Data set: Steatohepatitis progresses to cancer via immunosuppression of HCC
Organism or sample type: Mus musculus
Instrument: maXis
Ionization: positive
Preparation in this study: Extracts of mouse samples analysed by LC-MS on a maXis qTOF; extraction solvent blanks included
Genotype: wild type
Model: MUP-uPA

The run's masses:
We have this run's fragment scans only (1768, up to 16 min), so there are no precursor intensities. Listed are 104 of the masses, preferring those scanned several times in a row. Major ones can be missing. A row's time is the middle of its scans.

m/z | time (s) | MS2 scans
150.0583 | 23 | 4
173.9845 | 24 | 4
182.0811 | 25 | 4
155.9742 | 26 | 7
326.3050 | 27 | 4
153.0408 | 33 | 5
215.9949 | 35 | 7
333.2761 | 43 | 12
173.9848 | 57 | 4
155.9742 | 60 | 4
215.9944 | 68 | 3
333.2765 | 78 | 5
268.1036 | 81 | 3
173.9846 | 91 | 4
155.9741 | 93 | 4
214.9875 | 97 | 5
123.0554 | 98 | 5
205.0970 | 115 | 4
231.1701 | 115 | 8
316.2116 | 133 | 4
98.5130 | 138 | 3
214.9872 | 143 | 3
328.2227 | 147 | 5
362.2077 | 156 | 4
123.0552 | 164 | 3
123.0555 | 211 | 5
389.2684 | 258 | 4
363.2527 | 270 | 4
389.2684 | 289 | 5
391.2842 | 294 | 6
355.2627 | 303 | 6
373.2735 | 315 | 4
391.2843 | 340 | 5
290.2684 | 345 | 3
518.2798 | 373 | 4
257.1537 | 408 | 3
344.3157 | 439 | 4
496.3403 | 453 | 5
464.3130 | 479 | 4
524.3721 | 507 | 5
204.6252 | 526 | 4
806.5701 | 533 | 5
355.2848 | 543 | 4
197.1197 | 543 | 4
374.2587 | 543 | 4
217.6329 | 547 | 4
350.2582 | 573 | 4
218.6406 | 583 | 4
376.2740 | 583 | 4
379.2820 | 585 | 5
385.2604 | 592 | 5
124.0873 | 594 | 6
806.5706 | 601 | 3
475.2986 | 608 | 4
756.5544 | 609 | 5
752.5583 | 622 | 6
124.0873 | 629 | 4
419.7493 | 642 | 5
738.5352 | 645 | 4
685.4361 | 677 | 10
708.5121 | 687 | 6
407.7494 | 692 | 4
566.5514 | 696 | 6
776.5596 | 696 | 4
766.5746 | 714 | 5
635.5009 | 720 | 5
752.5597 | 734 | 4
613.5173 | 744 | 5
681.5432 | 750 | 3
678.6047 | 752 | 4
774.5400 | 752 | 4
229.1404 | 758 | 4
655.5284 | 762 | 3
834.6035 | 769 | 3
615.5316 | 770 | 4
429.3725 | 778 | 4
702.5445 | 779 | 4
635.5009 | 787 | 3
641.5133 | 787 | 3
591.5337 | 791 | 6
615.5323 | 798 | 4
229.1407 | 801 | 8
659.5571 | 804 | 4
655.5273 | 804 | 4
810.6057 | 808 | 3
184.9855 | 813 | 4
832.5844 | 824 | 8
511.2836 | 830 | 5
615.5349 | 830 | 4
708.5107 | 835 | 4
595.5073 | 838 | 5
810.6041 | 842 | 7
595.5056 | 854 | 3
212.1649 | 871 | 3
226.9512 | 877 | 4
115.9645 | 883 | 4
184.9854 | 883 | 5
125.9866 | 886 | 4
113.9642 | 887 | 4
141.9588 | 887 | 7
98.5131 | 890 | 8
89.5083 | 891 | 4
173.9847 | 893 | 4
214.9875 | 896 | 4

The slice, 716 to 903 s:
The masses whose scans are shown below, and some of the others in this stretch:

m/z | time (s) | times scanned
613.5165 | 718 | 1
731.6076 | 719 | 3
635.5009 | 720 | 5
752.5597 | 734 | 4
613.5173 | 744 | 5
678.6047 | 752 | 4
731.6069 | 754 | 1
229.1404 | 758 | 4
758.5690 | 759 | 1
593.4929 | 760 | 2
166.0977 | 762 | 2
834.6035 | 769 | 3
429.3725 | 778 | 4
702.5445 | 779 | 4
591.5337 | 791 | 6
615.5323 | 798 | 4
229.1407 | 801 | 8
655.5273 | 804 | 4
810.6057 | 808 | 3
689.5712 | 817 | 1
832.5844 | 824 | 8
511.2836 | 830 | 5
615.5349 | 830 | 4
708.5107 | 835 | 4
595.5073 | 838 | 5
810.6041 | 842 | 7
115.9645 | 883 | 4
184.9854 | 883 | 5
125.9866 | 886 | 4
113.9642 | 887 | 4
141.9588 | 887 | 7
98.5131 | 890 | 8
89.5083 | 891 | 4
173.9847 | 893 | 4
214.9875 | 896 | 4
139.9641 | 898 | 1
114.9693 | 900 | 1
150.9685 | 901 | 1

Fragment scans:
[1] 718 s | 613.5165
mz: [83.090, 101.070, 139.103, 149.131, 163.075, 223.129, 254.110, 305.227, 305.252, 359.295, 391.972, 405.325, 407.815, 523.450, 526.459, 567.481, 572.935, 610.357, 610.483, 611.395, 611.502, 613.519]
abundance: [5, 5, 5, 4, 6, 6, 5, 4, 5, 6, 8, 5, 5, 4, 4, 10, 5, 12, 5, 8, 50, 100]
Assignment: Small ions: 101.070 C4H9N2O+. No formula scored well. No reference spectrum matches.

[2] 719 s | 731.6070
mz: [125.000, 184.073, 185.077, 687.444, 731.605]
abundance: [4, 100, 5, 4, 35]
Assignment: SM 36:1;O2, C41H83N2O6P, [M+H]+; sphingomyelin by its class-specific fragments.
Annotated peaks:
- 184.073 C5H15NO4P+
- 731.605 C41H84N2O6P+ precursor

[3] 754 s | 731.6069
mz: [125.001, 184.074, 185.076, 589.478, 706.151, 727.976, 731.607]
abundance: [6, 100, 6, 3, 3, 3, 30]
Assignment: SM 36:1;O2, C41H83N2O6P, [M+H]+; sphingomyelin by its class-specific fragments.
Annotated peaks:
- 125.001 C2H6O4P+
- 731.607 C41H84N2O6P+ precursor

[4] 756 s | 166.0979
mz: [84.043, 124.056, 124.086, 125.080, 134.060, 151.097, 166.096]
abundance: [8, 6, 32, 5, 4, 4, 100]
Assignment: Ion C8H12N3O+, likely [M+H]+ of C8H11N3O; structure open. Estimated probability 0.95.
Chance of each structure for C8H11N3O [M+H]+:
- N-(2,5-dimethylpyrimidin-4-yl)acetamide, CC(=O)Nc1nc(C)ncc1C (in silico): 0.08
- N-(2,6-dimethylpyrimidin-4-yl)acetamide, CC(=O)Nc1cc(C)nc(C)n1 (in silico): 0.06
- N-(4,6-dimethylpyrimidin-2-yl)acetamide, CC(=O)Nc1nc(C)cc(C)n1: 0.06
- none of these: 0.80
Annotated peaks:
- 84.043 C4H6NO+ (loss of C4H6N2)
- 124.086 C6H10N3+ (loss of C2H2O)
- 166.096 C8H12N3O+ precursor

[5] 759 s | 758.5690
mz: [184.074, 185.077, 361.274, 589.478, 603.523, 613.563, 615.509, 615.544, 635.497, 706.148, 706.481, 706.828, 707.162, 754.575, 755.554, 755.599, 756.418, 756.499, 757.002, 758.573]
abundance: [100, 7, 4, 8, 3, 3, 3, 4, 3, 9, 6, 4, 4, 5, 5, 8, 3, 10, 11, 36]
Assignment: Lipid: PC 34:2 (C42H80NO8P, [M+H]+).
Annotated peaks:
- 589.478 C37H65O5+
- 758.573 C42H81NO8P+ precursor

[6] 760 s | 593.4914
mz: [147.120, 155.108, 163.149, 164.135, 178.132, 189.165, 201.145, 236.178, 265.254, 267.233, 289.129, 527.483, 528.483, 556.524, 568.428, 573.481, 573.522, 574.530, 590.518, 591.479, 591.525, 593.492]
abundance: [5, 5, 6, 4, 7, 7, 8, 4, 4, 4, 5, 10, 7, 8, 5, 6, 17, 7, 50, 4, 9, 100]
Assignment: Mass differences fit HF to 573.481. Small ions: 163.149 C12H19+. No formula scored well. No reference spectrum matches.

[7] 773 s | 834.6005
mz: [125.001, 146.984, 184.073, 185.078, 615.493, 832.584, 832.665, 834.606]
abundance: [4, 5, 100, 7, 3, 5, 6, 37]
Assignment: Likely the lipid PC 40:6 (C48H84NO8P, [M+H]+). Estimated probability 0.75.
Annotated peaks:
- 146.984 C4H4O4P+
- 184.073 C5H15NO4P+
- 834.606 C48H85NO8P+ precursor

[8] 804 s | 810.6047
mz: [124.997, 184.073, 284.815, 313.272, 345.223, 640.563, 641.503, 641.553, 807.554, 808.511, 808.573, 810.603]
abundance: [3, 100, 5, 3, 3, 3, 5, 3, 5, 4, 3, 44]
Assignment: phosphatidylcholine; PC 38:4; C46H84NO8P; [M+H]+.

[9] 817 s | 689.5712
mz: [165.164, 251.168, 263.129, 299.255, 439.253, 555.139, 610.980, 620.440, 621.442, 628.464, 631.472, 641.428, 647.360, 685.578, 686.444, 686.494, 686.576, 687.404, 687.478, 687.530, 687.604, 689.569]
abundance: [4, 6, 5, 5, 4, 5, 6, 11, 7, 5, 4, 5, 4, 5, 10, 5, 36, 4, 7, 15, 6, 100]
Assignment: Small ions: 165.164 C12H21+. No formula scored well. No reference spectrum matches.

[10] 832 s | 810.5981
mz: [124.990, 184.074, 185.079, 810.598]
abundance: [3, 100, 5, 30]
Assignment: Lipid: PC 38:4 (C46H84NO8P, [M+H]+).

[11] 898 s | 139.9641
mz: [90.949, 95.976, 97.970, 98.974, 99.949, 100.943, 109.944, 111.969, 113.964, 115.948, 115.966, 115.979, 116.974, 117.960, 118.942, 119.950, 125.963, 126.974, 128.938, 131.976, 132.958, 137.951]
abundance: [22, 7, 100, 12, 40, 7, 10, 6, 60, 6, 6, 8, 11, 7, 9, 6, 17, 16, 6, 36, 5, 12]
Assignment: Likely inorganic or metal-containing ion. Estimated probability 0.80.

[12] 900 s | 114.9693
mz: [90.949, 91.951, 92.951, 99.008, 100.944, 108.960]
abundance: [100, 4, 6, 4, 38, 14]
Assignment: Likely inorganic or metal-containing ion. Estimated probability 0.80.

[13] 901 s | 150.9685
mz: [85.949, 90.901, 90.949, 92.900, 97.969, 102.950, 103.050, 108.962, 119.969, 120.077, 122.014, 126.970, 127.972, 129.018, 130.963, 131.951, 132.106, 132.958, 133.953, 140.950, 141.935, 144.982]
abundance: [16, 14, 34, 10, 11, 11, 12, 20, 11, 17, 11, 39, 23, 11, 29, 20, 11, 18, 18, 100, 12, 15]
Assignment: Mass differences fit H2O to 132.958, HF to 130.963. No formula scored well. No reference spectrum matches.

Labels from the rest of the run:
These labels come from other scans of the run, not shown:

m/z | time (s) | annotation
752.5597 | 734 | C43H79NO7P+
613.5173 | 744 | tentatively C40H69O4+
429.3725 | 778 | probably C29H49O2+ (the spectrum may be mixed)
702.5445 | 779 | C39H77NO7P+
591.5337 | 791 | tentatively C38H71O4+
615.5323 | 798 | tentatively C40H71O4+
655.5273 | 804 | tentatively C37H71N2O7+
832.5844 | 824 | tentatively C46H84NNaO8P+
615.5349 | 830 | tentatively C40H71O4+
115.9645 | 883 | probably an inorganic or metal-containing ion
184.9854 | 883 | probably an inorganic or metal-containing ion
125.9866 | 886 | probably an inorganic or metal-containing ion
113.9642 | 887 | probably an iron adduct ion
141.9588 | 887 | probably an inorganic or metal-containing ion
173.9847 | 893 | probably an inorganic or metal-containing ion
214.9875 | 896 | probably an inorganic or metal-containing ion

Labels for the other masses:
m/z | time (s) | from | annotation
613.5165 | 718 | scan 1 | unknown
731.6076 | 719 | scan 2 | SM 36:1;O2, C41H83N2O6P [M+H]+
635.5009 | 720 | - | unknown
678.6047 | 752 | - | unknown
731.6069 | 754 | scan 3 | SM 36:1;O2, C41H83N2O6P [M+H]+
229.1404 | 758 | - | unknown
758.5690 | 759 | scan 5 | PC 34:2, C42H80NO8P [M+H]+
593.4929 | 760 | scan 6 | unknown
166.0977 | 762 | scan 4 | probably C8H11N3O [M+H]+
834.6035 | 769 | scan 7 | likely PC 40:6, C48H84NO8P [M+H]+
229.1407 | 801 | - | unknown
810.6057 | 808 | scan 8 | PC 38:4, C46H84NO8P [M+H]+
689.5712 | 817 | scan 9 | unknown
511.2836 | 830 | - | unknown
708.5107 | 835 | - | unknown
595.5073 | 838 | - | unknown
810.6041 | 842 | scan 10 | PC 38:4, C46H84NO8P [M+H]+
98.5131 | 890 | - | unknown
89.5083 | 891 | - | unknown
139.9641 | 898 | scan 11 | probably an inorganic or metal-containing ion
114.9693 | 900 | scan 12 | probably an inorganic or metal-containing ion
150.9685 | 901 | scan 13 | unknown